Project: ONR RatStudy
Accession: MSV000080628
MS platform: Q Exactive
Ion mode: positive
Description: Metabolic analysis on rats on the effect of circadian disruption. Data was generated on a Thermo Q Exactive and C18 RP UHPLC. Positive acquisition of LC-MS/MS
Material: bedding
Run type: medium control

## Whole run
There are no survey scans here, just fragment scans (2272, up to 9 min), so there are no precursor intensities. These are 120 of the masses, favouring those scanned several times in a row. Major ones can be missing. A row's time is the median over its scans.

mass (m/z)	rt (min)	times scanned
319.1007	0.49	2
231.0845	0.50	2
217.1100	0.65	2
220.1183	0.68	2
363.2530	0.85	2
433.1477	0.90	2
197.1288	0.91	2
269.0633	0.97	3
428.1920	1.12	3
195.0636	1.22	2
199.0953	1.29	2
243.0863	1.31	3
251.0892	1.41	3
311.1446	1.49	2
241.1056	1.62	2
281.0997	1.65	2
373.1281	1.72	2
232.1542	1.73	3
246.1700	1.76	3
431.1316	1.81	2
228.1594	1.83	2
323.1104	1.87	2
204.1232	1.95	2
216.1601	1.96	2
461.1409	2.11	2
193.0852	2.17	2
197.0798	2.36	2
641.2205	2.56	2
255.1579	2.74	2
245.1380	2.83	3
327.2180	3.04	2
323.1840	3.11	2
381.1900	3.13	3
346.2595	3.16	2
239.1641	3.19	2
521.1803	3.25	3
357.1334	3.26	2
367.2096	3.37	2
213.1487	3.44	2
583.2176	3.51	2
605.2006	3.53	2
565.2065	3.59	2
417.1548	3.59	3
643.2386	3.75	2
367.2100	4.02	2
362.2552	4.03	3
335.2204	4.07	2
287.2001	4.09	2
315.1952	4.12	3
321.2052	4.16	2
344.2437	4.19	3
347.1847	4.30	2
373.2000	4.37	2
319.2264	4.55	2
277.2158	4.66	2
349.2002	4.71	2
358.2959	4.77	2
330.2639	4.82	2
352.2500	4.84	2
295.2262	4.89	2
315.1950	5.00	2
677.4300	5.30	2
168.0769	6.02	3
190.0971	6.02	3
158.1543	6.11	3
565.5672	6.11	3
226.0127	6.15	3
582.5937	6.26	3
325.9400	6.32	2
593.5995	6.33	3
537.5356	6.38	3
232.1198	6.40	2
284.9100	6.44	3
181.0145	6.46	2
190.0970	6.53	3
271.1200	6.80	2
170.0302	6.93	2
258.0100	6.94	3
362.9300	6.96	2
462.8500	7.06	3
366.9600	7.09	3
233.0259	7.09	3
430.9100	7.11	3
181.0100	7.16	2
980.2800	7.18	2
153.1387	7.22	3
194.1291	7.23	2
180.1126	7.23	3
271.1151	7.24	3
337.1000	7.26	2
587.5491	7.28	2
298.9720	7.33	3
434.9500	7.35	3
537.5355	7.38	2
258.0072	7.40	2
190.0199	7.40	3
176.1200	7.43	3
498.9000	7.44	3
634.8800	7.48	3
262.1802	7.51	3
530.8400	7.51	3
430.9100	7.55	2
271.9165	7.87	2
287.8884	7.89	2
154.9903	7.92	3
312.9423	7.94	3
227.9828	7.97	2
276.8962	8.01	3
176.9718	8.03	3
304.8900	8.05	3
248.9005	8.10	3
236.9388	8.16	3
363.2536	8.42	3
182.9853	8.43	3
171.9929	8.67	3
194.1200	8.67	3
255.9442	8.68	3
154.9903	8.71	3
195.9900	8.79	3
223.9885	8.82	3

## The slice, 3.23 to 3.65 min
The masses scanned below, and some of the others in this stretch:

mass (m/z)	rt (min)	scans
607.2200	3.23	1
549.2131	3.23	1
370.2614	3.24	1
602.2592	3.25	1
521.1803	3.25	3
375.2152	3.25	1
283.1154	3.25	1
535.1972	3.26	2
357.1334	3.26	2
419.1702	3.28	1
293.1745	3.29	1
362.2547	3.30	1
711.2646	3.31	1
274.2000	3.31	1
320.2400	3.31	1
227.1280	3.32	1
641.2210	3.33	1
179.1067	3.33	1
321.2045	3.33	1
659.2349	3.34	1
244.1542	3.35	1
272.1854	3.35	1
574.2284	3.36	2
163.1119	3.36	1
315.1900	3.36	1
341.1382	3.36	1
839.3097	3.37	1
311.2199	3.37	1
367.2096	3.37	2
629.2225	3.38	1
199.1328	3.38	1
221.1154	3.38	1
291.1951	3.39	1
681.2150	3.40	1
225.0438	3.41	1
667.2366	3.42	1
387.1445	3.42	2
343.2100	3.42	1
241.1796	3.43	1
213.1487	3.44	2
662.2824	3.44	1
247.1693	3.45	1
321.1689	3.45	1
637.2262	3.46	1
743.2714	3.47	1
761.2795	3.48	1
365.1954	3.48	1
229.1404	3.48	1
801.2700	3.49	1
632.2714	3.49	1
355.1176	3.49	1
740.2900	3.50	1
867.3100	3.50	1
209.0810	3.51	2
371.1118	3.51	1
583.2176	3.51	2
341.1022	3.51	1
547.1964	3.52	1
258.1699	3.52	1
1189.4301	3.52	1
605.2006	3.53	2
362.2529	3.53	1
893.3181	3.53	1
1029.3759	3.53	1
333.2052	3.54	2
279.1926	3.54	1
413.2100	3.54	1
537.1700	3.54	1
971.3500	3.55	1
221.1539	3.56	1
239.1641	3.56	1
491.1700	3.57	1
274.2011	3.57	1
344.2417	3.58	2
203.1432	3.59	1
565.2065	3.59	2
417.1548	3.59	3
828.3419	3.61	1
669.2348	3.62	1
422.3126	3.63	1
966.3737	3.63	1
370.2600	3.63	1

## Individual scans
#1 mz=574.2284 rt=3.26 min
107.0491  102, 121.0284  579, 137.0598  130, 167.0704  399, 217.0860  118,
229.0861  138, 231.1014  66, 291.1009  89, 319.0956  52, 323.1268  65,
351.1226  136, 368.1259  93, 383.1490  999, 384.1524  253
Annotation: Likely formula C29H32O11 ([M+NH4]+, ion C29H36NO11+).
Annotated peaks:
  383.1490: C22H23O6+
  351.1226: C21H19O5+
  323.1268: C20H19O4+
  319.0956: C20H15O4+
  291.1009: C19H15O3+
  231.1014: C14H15O3+
  229.0861: C14H13O3+
  217.0860: C13H13O3+
  167.0704: C9H11O3+
  137.0598: C8H9O2+
  121.0284: C7H5O2+
  107.0491: C7H7O+
Chance of each structure for C29H32O11 [M+NH4]+:
  0.25 SP(8-8)S, COc1cc(C(O)C2COC(c3cc(OC)c(O)c(OC)c3)C2COC(=O)c2ccc(O)cc2)cc(OC)c1O
  0.75 other

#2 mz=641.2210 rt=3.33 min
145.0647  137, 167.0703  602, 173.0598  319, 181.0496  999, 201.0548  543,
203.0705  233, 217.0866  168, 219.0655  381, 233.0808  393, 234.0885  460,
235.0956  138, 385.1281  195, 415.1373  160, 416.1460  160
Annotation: Likely formula C33H36O13 ([M+H]+, ion C33H37O13+). Likely class: Furanoid lignans.
Annotated peaks:
  416.1460: C22H24O8+•
  415.1373: C22H23O8+
  385.1281: C21H21O7+
  235.0956: C13H15O4+
  234.0885: C13H14O4+•
  233.0808: C13H13O4+
  219.0655: C12H11O4+
  217.0866: C13H13O3+
  203.0705: C12H11O3+
  201.0548: C12H9O3+
  181.0496: C9H9O4+
  173.0598: C11H9O2+
  167.0703: C9H11O3+
  145.0647: C10H9O+

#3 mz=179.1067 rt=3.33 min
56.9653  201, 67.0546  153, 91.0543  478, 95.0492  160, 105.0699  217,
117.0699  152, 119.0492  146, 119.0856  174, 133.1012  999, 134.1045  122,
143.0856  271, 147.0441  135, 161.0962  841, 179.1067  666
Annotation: Likely formula C11H14O2 ([M+H]+, ion C11H15O2+).
Annotated peaks:
  179.1067: C11H15O2+ precursor
  161.0962: C11H13O+ loss of H2O
  143.0856: C11H11+ loss of 2 H2O
  133.1012: C10H13+ loss of CH2O2
  119.0856: C9H11+ loss of C2H4O2
  119.0492: C8H7O+ loss of C3H8O
  117.0699: C9H9+ loss of C2H6O2
  105.0699: C8H9+ loss of C3H6O2
  95.0492: C6H7O+ loss of C5H8O
  91.0543: C7H7+ loss of C4H8O2
  67.0546: C5H7+

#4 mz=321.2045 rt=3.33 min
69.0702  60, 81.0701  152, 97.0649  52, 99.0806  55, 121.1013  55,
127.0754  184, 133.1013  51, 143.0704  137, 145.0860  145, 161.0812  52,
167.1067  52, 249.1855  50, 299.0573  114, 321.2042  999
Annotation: Ion formula probably C19H29O4+.
Annotated peaks:
  321.2042: C19H29O4+ precursor
  249.1855: C16H25O2+ loss of C3H4O2
  167.1067: C10H15O2+
  161.0812: C7H13O4+
  145.0860: C7H13O3+
  143.0704: C7H11O3+
  133.1013: C10H13+
  127.0754: C7H11O2+
  121.1013: C9H13+
  99.0806: C6H11O+
  97.0649: C6H9O+
  81.0701: C6H9+
  69.0702: C5H9+

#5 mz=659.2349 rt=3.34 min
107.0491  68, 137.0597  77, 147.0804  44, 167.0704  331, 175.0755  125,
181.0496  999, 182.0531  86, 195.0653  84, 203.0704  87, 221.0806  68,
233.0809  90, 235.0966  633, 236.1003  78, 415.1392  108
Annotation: Likely formula C33H38O14 ([M+H]+, ion C33H39O14+). Likely class: Furanoid lignans.
Annotated peaks:
  415.1392: C22H23O8+
  235.0966: C13H15O4+
  233.0809: C13H13O4+
  221.0806: C12H13O4+
  203.0704: C12H11O3+
  195.0653: C10H11O4+
  181.0496: C9H9O4+
  175.0755: C11H11O2+
  167.0704: C9H11O3+
  147.0804: C10H11O+
  137.0597: C8H9O2+
  107.0491: C7H7O+

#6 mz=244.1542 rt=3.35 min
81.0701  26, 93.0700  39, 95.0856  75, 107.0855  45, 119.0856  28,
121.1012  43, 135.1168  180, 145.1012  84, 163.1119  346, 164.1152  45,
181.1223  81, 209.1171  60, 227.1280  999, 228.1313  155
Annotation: The ion is C12H22NO4+.
Annotated peaks:
  227.1280: C12H19O4+ loss of NH3
  209.1171: C12H17O3+ loss of H2O + NH3
  181.1223: C11H17O2+ loss of CH5NO2
  163.1119: C11H15O+
  145.1012: C11H13+
  135.1168: C10H15+
  121.1012: C9H13+
  107.0855: C8H11+
  95.0856: C7H11+

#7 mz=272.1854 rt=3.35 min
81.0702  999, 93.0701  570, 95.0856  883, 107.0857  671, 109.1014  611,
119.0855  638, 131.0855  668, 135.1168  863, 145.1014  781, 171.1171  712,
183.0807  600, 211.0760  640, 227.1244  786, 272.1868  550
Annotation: Ion formula probably C14H26NO4+. Another ion of the same compound would help confirm this.
Annotated peaks:
  272.1868: C14H26NO4+ precursor
  171.1171: C13H15+
  145.1014: C11H13+
  135.1168: C10H15+
  131.0855: C10H11+
  119.0855: C9H11+
  109.1014: C8H13+
  107.0857: C8H11+
  95.0856: C7H11+
  93.0701: C7H9+
  81.0702: C6H9+

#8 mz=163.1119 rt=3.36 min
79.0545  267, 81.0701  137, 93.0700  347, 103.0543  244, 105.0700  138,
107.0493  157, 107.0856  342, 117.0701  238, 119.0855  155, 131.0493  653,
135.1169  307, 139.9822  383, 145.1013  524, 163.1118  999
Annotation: The ion is C11H15O+.
Annotated peaks:
  163.1118: C11H15O+ precursor
  145.1013: C11H13+ loss of H2O
  135.1169: C10H15+ loss of CO
  119.0855: C9H11+ loss of C2H4O
  117.0701: C9H9+ loss of C2H6O
  107.0856: C8H11+ loss of C3H4O
  107.0493: C7H7O+ loss of C4H8
  105.0700: C8H9+ loss of C3H6O
  103.0543: C8H7+ loss of C3H8O
  93.0700: C7H9+ loss of C4H6O
  81.0701: C6H9+ loss of C5H6O
  79.0545: C6H7+ loss of C5H8O

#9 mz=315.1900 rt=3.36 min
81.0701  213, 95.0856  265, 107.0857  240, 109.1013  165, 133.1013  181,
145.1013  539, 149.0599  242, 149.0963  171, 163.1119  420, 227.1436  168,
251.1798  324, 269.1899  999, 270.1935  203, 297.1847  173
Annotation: Small ions: 145.1013 C11H13+, 133.1013 C10H13+, 109.1013 C8H13+, 107.0857 C8H11+, 95.0856 C7H11+, 81.0701 C6H9+. Formula: undetermined. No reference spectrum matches.

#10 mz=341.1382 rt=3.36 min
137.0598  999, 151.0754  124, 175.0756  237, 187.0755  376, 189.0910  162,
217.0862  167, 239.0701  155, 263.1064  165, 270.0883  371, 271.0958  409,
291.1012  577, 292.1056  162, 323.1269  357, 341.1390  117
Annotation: The ion is C20H21O5+.
Annotated peaks:
  341.1390: C20H21O5+ precursor
  323.1269: C20H19O4+ loss of H2O
  291.1012: C19H15O3+
  271.0958: C16H15O4+ loss of C4H6O
  270.0883: C16H14O4+•
  263.1064: C18H15O2+ loss of C2H6O3
  239.0701: C15H11O3+
  217.0862: C13H13O3+
  189.0910: C12H13O2+
  187.0755: C12H11O2+
  175.0756: C11H11O2+
  151.0754: C9H11O2+
  137.0598: C8H9O2+

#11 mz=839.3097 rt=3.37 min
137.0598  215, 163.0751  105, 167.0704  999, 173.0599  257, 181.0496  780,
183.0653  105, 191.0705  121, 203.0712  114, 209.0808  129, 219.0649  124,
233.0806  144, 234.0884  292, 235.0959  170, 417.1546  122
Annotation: The ion is C43H51O17+.
Annotated peaks:
  417.1546: C22H25O8+
  235.0959: C13H15O4+
  234.0884: C13H14O4+•
  233.0806: C13H13O4+
  219.0649: C12H11O4+
  209.0808: C11H13O4+
  203.0712: C12H11O3+
  191.0705: C11H11O3+
  183.0653: C9H11O4+
  181.0496: C9H9O4+
  173.0599: C11H9O2+
  167.0704: C9H11O3+
  163.0751: C10H11O2+
  137.0598: C8H9O2+

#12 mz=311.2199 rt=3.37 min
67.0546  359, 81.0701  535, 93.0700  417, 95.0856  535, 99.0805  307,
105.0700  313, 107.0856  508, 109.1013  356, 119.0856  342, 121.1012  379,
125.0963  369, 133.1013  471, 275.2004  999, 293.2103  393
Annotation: The ion is C18H31O4+. Likely class: Fatty Acyls.
Annotated peaks:
  293.2103: C18H29O3+ loss of H2O
  275.2004: C18H27O2+ loss of 2 H2O
  133.1013: C10H13+
  125.0963: C8H13O+
  121.1012: C9H13+
  119.0856: C9H11+
  109.1013: C8H13+
  107.0856: C8H11+
  105.0700: C8H9+
  99.0805: C6H11O+
  95.0856: C7H11+
  93.0700: C7H9+
  81.0701: C6H9+
  67.0546: C5H7+

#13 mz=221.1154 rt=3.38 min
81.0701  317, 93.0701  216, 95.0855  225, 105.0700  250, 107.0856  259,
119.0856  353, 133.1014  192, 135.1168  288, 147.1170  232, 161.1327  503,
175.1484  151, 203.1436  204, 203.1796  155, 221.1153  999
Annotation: Ion formula probably C11H18NaO3+.
Annotated peaks:
  221.1153: C11H18NaO3+ precursor
  147.1170: C11H15+
  135.1168: C10H15+ loss of CH3NaO3
  133.1014: C10H13+
  119.0856: C9H11+
  107.0856: C8H11+
  105.0700: C8H9+
  95.0855: C7H11+
  93.0701: C7H9+
  81.0701: C6H9+

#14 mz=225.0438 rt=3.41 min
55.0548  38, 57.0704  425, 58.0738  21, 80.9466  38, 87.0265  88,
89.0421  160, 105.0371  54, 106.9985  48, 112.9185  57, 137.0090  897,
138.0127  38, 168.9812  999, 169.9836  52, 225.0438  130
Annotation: Ion formula probably C8H17OS3+.
Annotated peaks:
  225.0438: C8H17OS3+ precursor
  168.9812: C4H9OS3+ loss of C4H8
  137.0090: C4H9OS2+ loss of C4H8S
  106.9985: C3H7S2+
  105.0371: C4H9OS+
  89.0421: C4H9S+
  87.0265: C4H7S+
  57.0704: C4H9+
Chance of each structure for C8H16OS3 [M+H]+:
  0.08 CC1(C)CS(=O)CC(C)(C)SS1 (in silico)
  0.05 Foetisulfide A, CCC(C)SSCC=C[S+](C)[O-]
  0.04 CC1(C)CS(=O)C(C)(C)CSS1 (in silico)
  0.03 CC1(C)CSSCC(C)(C)S1=O (in silico)
  0.80 other

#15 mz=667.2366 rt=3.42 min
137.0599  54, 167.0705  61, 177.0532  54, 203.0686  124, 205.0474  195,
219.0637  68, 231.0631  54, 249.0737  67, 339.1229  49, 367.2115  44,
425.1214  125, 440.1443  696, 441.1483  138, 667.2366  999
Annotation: [M+Na]+ of C33H40O13; a weak lead is COc1cc(C(O)C(CO)Oc2c(OC)cc(C3OCC4C(c5cc(OC)c(O)c(OC)c5)OCC34)cc2OC)cc(OC)c1O or something close to it. Likely class: Furanoid lignans.
Annotated peaks:
  667.2366: C33H40NaO13+ precursor
  339.1229: C20H19O5+
  249.0737: C11H14NaO5+
  231.0631: C11H12NaO4+
  219.0637: C10H12NaO4+
  205.0474: C9H10NaO4+
  203.0686: C10H12NaO3+
  177.0532: C8H10NaO3+
  167.0705: C9H11O3+
  137.0599: C8H9O2+
Chance of each structure for C33H40O13 [M+Na]+:
  0.32 COc1cc(C(O)C(CO)Oc2c(OC)cc(C3OCC4C(c5cc(OC)c(O)c(OC)c5)OCC34)cc2OC)cc(OC)c1O
  0.21 COc1cc(C2OCC3C(c4cc(OC)c(OC(CO)C(O)c5ccc(OC)c(O)c5OC)c(OC)c4)OCC23)cc(OC)c1O
  0.47 other

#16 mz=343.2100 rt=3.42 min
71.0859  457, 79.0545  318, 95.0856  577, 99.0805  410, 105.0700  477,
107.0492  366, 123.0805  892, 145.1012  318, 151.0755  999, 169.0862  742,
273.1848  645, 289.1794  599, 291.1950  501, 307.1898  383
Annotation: Likely formula C18H30O6 ([M+H]+, ion C18H31O6+).
Annotated peaks:
  307.1898: C18H27O4+ loss of 2 H2O
  289.1794: C18H25O3+ loss of 3 H2O
  169.0862: C9H13O3+
  151.0755: C9H11O2+
  145.1012: C11H13+
  123.0805: C8H11O+
  107.0492: C7H7O+
  105.0700: C8H9+
  99.0805: C6H11O+
  95.0856: C7H11+
  79.0545: C6H7+
  71.0859: C5H11+

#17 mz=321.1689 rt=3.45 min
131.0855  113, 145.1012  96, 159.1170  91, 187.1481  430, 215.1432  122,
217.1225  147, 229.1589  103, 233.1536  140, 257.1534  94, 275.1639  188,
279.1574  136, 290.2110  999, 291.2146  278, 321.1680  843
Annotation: Likely formula C18H24O5 ([M+H]+, ion C18H25O5+).

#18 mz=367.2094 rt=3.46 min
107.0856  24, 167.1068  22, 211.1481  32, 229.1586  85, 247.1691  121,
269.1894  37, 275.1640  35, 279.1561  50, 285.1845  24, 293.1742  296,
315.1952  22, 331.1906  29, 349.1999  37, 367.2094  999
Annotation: Ion formula probably C20H31O6+. This scan alone may not settle the call.
Annotated peaks:
  367.2094: C20H31O6+ precursor
  349.1999: C20H29O5+ loss of H2O
  331.1906: C20H27O4+ loss of 2 H2O
  293.1742: C17H25O4+ loss of C3H6O2
  285.1845: C19H25O2+
  275.1640: C17H23O3+ loss of C3H8O3
  269.1894: C19H25O+
  247.1691: C16H23O2+
  229.1586: C16H21O+
  167.1068: C10H15O2+
  107.0856: C8H11+

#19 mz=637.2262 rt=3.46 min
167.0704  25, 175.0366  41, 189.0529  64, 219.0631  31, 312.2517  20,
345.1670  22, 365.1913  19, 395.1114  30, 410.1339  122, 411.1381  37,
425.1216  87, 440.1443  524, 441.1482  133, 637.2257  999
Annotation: [M+Na]+ of C32H38O12; a weak lead is COc1ccc(C(O)C(CO)Oc2c(OC)cc(C3OCC4C(c5cc(OC)c(O)c(OC)c5)OCC34)cc2OC)cc1O or something close to it. Likely class: Furanoid lignans.
Annotated peaks:
  637.2257: C32H38NaO12+ precursor
  345.1670: C18H26NaO5+
  219.0631: C10H12NaO4+
  189.0529: C9H10NaO3+
  175.0366: C8H8NaO3+
  167.0704: C9H11O3+

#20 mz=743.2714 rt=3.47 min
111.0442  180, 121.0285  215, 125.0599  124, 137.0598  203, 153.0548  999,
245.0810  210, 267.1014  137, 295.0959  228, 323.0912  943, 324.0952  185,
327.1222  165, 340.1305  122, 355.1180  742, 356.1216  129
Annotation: Ion formula probably C41H43O13+. Another ion of the same compound would help confirm this.
Annotated peaks:
  355.1180: C20H19O6+
  340.1305: C20H20O5+•
  327.1222: C19H19O5+
  323.0912: C19H15O5+
  295.0959: C18H15O4+
  267.1014: C17H15O3+
  245.0810: C14H13O4+
  153.0548: C8H9O3+
  137.0598: C8H9O2+
  125.0599: C7H9O2+
  121.0285: C7H5O2+
  111.0442: C6H7O2+

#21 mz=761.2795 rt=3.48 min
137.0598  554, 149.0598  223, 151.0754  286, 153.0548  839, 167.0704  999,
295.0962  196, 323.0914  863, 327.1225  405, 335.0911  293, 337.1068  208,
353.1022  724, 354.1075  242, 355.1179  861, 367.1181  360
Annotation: Ion formula probably C41H45O14+.
Annotated peaks:
  367.1181: C21H19O6+
  355.1179: C20H19O6+
  353.1022: C20H17O6+
  337.1068: C20H17O5+
  335.0911: C20H15O5+
  327.1225: C19H19O5+
  323.0914: C19H15O5+
  295.0962: C18H15O4+
  167.0704: C9H11O3+
  153.0548: C8H9O3+
  151.0754: C9H11O2+
  149.0598: C9H9O2+
  137.0598: C8H9O2+

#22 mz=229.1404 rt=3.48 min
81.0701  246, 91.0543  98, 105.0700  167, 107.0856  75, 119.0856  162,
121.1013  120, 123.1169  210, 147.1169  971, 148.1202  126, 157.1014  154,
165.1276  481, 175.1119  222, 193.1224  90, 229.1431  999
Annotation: Formula: undetermined. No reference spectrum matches.

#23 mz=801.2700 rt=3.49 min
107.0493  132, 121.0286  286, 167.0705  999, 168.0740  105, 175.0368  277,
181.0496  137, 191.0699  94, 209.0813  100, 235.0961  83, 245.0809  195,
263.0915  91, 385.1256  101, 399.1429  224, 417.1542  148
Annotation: Tentatively COc1cc(C(O)C(CO)Oc2ccc(C(O)C(CO)Oc3c(OC)cc(C4Oc5c(OC)cc(C=CC=O)cc5C4CO)cc3OC)cc2OC)ccc1O (C41H46O15, [M+Na]+). This scan alone may not settle the call.
Annotated peaks:
  385.1256: C19H22NaO7+
  263.0915: C14H15O5+
  245.0809: C14H13O4+
  235.0961: C13H15O4+
  209.0813: C11H13O4+
  191.0699: C11H11O3+
  181.0496: C9H9O4+
  175.0368: C8H8NaO3+
  167.0705: C9H11O3+
  121.0286: C7H5O2+
  107.0493: C7H7O+
Chance of each structure for C41H46O15 [M+Na]+:
  0.55 COc1cc(C(O)C(CO)Oc2ccc(C(O)C(CO)Oc3c(OC)cc(C4Oc5c(OC)cc(C=CC=O)cc5C4CO)cc3OC)cc2OC)ccc1O
  0.45 other

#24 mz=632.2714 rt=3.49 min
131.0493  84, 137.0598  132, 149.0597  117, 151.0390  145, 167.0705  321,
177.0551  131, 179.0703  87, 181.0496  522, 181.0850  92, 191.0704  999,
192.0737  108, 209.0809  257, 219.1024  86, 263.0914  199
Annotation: Comes out with scan 19, and together they fit one molecule, C32H38O12, as [M+Na]+ there and [M+NH4]+ here. From this scan alone: [M+NH4]+ of C32H38O12; a weak lead is buddlenol C, COc1cc(C(O)C(CO)Oc2c(OC)cc(C3OCC4C(c5cc(OC)c(O)c(OC)c5)OCC34)cc2OC)ccc1O or something close to it. Likely class: Furanoid lignans.
Annotated peaks:
  263.0914: C14H15O5+
  219.1024: C13H15O3+
  209.0809: C11H13O4+
  191.0704: C11H11O3+
  181.0850: C10H13O3+
  181.0496: C9H9O4+
  179.0703: C10H11O3+
  177.0551: C10H9O3+
  167.0705: C9H11O3+
  151.0390: C8H7O3+
  149.0597: C9H9O2+
  137.0598: C8H9O2+
  131.0493: C9H7O+

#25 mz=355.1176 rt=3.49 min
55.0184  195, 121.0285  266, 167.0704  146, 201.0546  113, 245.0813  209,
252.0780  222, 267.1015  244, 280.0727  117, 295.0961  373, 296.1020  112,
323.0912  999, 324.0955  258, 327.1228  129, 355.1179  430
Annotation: Likely formula C20H18O6 ([M+H]+, ion C20H19O6+).
Annotated peaks:
  355.1179: C20H19O6+ precursor
  327.1228: C19H19O5+ loss of CO
  323.0912: C19H15O5+ loss of CH4O
  295.0961: C18H15O4+ loss of C2H4O2
  280.0727: C17H12O4+•
  267.1015: C17H15O3+ loss of C3H4O3
  252.0780: C16H12O3+•
  245.0813: C14H13O4+
  201.0546: C12H9O3+
  167.0704: C9H11O3+
  121.0285: C7H5O2+
  55.0184: C3H3O+
Chance of each structure for C20H18O6 [M+H]+:
  0.08 COC1=C(c2ccc(O)cc2)C2(CO2)C(OC)(c2ccc(O)cc2)C1=O
  0.03 3-Hydroxyterphenyllin, COc1cc(-c2ccc(O)cc2)c(OC)c(O)c1-c1ccc(O)c(O)c1
  0.89 other

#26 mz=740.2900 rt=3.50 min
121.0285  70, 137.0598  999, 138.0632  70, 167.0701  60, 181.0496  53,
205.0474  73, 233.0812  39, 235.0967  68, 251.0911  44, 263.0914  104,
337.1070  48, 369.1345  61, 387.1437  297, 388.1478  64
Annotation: Likely formula C38H42O14 ([M+NH4]+, ion C38H46NO14+).
Annotated peaks:
  387.1437: C21H23O7+
  369.1345: C21H21O6+
  337.1070: C20H17O5+
  263.0914: C14H15O5+
  251.0911: C13H15O5+
  235.0967: C13H15O4+
  181.0496: C9H9O4+
  167.0701: C9H11O3+
  137.0598: C8H9O2+
  121.0285: C7H5O2+

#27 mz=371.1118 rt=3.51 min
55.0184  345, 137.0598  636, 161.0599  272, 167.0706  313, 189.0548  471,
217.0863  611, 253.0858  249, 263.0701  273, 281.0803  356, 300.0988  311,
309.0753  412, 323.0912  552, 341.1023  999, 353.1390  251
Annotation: Ion formula probably C20H19O7+.
Annotated peaks:
  341.1023: C19H17O6+ loss of CH2O
  323.0912: C19H15O5+ loss of CH4O2
  309.0753: C18H13O5+ loss of C2H6O2
  300.0988: C17H16O5+•
  281.0803: C17H13O4+ loss of C3H6O3
  263.0701: C17H11O3+
  253.0858: C16H13O3+
  217.0863: C13H13O3+
  189.0548: C11H9O3+
  167.0706: C9H11O3+
  161.0599: C10H9O2+
  137.0598: C8H9O2+
  55.0184: C3H3O+

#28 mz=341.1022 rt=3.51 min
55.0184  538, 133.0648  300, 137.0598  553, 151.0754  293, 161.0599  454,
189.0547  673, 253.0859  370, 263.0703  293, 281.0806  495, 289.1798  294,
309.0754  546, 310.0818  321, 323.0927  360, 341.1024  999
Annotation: The ion is C19H17O6+.
Annotated peaks:
  341.1024: C19H17O6+ precursor
  323.0927: C19H15O5+ loss of H2O
  310.0818: C18H14O5+•
  309.0754: C18H13O5+ loss of CH4O
  281.0806: C17H13O4+ loss of C2H4O2
  263.0703: C17H11O3+ loss of C2H6O3
  253.0859: C16H13O3+ loss of C3H4O3
  189.0547: C11H9O3+
  161.0599: C10H9O2+
  151.0754: C9H11O2+
  137.0598: C8H9O2+
  133.0648: C9H9O+
  55.0184: C3H3O+

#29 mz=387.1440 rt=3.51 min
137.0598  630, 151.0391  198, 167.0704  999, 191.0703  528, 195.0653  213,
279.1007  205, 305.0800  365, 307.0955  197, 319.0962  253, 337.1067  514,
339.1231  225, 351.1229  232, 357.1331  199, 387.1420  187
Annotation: The ion is C21H23O7+.
Annotated peaks:
  387.1420: C21H23O7+ precursor
  357.1331: C20H21O6+ loss of CH2O
  351.1229: C21H19O5+ loss of 2 H2O
  339.1231: C20H19O5+ loss of CH4O2
  337.1067: C20H17O5+
  319.0962: C20H15O4+
  307.0955: C19H15O4+
  305.0800: C19H13O4+
  279.1007: C18H15O3+
  195.0653: C10H11O4+
  191.0703: C11H11O3+
  167.0704: C9H11O3+
  151.0391: C8H7O3+
  137.0598: C8H9O2+

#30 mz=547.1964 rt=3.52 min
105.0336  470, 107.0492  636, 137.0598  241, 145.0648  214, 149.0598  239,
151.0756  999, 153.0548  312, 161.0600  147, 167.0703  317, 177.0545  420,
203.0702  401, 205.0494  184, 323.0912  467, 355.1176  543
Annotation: Formula: undetermined. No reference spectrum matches.

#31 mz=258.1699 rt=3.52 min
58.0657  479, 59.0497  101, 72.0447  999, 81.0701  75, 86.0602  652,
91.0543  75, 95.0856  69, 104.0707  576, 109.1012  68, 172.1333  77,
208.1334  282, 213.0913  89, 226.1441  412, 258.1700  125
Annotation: Likely formula C13H23NO4 ([M+H]+, ion C13H24NO4+).
Annotated peaks:
  258.1700: C13H24NO4+ precursor
  226.1441: C12H20NO3+ loss of CH4O
  208.1334: C12H18NO2+
  172.1333: C9H18NO2+ loss of C4H6O2
  109.1012: C8H13+
  104.0707: C4H10NO2+
  95.0856: C7H11+
  91.0543: C7H7+
  86.0602: C4H8NO+
  81.0701: C6H9+
  72.0447: C3H6NO+
  59.0497: C3H7O+
  58.0657: C3H8N+
Chance of each structure for C13H23NO4 [M+H]+:
  0.10 C=C(C)C(=O)OC(C)(C)CCOC(C)C(=O)NC
  0.90 other

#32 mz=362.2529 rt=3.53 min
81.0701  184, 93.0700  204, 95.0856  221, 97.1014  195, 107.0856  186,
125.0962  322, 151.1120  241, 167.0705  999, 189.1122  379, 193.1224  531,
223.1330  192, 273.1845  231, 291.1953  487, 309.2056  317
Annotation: Ion formula probably C18H36NO6+. The call may need more than this one scan.
Annotated peaks:
  309.2056: C18H29O4+ loss of 2 H2O + NH3
  291.1953: C18H27O3+
  273.1845: C18H25O2+
  193.1224: C12H17O2+
  189.1122: C9H17O4+
  167.0705: C9H11O3+
  151.1120: C10H15O+
  125.0962: C8H13O+
  107.0856: C8H11+
  97.1014: C7H13+
  95.0856: C7H11+
  93.0700: C7H9+
  81.0701: C6H9+

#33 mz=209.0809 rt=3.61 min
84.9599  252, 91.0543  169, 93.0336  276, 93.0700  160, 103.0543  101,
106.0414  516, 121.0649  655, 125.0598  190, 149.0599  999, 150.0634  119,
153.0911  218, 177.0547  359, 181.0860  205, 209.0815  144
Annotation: The ion is C11H13O4+.
Annotated peaks:
  209.0815: C11H13O4+ precursor
  181.0860: C10H13O3+ loss of CO
  177.0547: C10H9O3+ loss of CH4O
  153.0911: C9H13O2+ loss of C2O2
  149.0599: C9H9O2+ loss of C2H4O2
  125.0598: C7H9O2+ loss of C4H4O2
  121.0649: C8H9O+ loss of C3H4O3
  106.0414: C7H6O+•
  103.0543: C8H7+
  93.0700: C7H9+
  93.0336: C6H5O+
  91.0543: C7H7+

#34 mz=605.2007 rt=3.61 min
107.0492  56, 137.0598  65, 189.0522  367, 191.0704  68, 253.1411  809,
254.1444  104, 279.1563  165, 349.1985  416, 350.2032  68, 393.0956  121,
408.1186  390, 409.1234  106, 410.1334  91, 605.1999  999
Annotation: Likely formula C31H34O11 ([M+Na]+, ion C31H34NaO11+).
Annotated peaks:
  605.1999: C31H34NaO11+ precursor
  410.1334: C21H23NaO7+•
  279.1563: C14H24NaO4+
  253.1411: C12H22NaO4+
  191.0704: C11H11O3+
  189.0522: C9H10NaO3+
  137.0598: C8H9O2+
  107.0492: C7H7O+
Chance of each structure for C31H34O11 [M+Na]+:
  0.13 buddlenol A, COc1cc(C(O)C(CO)Oc2c(OC)cc(C3Oc4c(OC)cc(C=CC=O)cc4C3CO)cc2OC)ccc1O
  0.87 other

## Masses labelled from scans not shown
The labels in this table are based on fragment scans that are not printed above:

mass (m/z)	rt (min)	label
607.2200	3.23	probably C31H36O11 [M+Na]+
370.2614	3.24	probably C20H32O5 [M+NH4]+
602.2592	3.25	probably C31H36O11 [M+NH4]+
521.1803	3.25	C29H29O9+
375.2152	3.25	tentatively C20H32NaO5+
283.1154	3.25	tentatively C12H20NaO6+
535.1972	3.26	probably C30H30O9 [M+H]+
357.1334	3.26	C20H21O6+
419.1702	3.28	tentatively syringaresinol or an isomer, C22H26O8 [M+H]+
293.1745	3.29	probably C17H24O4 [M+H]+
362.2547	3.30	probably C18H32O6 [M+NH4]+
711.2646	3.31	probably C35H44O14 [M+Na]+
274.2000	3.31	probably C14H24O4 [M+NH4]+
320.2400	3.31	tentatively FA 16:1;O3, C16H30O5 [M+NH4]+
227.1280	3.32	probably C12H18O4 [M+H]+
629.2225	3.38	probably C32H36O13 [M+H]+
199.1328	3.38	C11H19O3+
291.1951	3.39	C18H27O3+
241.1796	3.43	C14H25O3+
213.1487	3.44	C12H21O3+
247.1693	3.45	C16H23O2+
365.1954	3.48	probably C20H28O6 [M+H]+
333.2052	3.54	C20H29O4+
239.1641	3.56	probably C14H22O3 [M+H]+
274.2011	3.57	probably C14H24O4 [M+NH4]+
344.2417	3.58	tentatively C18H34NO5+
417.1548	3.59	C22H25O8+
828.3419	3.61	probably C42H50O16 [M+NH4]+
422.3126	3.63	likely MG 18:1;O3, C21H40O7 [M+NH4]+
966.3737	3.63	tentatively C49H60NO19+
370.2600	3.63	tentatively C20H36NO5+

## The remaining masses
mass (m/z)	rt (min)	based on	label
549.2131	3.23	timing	probably [M+H-2H2O]+ of the molecule that gives 602.2592 (C31H36O11)
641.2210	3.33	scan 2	probably C33H36O13 [M+H]+
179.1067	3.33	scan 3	probably C11H14O2 [M+H]+
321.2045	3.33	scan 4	tentatively C19H29O4+
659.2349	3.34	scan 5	probably C33H38O14 [M+H]+
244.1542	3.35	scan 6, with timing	probably [M+NH4]+ of the molecule that gives 227.1280 (C12H18O4)
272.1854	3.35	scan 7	tentatively C14H26NO4+
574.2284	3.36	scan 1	probably C29H32O11 [M+NH4]+
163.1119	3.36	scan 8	C11H15O+
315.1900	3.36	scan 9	unlabelled
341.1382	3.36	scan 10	C20H21O5+
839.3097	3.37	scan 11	C43H51O17+
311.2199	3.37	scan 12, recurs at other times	C18H31O4+ (perhaps background, or a peak's tail)
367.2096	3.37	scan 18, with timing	tentatively C20H31O6+, though it may just be [M+Na]+ of the molecule that gives 362.2547 (C18H32O6)
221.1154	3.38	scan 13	tentatively C11H18NaO3+
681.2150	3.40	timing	probably [M+Na]+ of the molecule that gives 659.2349 (C33H38O14)
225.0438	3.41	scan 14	tentatively C8H17OS3+
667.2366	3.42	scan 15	tentatively COc1cc(C(O)C(CO)Oc2c(OC)cc(C3OCC4C(c5cc(OC)c(O)c(OC)c5)OCC34)cc2OC)cc(OC)c1O or an isomer, C33H40O13 [M+Na]+
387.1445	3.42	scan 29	C21H23O7+
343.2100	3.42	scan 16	probably C18H30O6 [M+H]+
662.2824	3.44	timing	probably [M+NH4]+ of the molecule that gives 667.2366 (C33H40O13)
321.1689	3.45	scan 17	probably C18H24O5 [M+H]+
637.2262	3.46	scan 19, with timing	tentatively COc1ccc(C(O)C(CO)Oc2c(OC)cc(C3OCC4C(c5cc(OC)c(O)c(OC)c5)OCC34)cc2OC)cc1O or an isomer, C32H38O12 [M+Na]+, though it may just be [M+Na]+ of the molecule that gives 632.2714 (tentatively buddlenol C or an isomer)
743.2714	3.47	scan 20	tentatively C41H43O13+
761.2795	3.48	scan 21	tentatively C41H45O14+
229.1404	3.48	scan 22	unlabelled
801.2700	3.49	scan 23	tentatively COc1cc(C(O)C(CO)Oc2ccc(C(O)C(CO)Oc3c(OC)cc(C4Oc5c(OC)cc(C=CC=O)cc5C4CO)cc3OC)cc2OC)ccc1O, C41H46O15 [M+Na]+
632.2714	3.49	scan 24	tentatively buddlenol C or an isomer, C32H38O12 [M+NH4]+
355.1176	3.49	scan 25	probably C20H18O6 [M+H]+
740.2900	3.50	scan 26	probably C38H42O14 [M+NH4]+
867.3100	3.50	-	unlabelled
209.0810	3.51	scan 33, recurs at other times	C11H13O4+ (perhaps background, or a peak's tail)
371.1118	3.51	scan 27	tentatively C20H19O7+
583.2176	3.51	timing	probably [M+H]+ of the molecule that gives 605.2006 (C31H34O11)
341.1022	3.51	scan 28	C19H17O6+
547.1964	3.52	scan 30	unlabelled
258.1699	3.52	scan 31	probably C13H23NO4 [M+H]+
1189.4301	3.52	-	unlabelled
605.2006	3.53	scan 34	probably C31H34O11 [M+Na]+
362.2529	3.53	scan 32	tentatively C18H36NO6+
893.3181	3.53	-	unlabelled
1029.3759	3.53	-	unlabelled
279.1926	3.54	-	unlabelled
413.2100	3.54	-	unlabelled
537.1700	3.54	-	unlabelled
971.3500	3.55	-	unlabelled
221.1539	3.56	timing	probably [M+H-H2O]+ of the molecule that gives 239.1641 (C14H22O3)
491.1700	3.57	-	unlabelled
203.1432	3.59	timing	probably [M+H-2H2O]+ of the molecule that gives 239.1641 (C14H22O3)
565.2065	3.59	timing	probably [M+H-H2O]+ of the molecule that gives 605.2006 (C31H34O11)
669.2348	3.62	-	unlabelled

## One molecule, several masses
- At 3.25 min, 2 masses probably come from one molecule, C31H36O11: 602.2592 [M+NH4]+ and 549.2131 [M+H-2H2O]+.
- At 3.32 min, 2 masses probably come from one molecule, C12H18O4: 227.1280 [M+H]+ and 244.1542 [M+NH4]+.
- At 3.34 min, 2 masses probably come from one molecule, C33H38O14: 659.2349 [M+H]+ and 681.2150 [M+Na]+.
- At 3.42 min, 2 masses probably come from one molecule, tentatively COc1cc(C(O)C(CO)Oc2c(OC)cc(C3OCC4C(c5cc(OC)c(O)c(OC)c5)OCC34)cc2OC)cc(OC)c1O or an isomer (C33H40O13): 667.2366 [M+Na]+ and 662.2824 [M+NH4]+.
- At 3.53 min, 3 masses probably come from one molecule, C31H34O11: 605.2006 [M+Na]+, 583.2176 [M+H]+ and 565.2065 [M+H-H2O]+.
- At 3.56 min, 3 masses probably come from one molecule, C14H22O3: 239.1641 [M+H]+, 221.1539 [M+H-H2O]+ and 203.1432 [M+H-2H2O]+.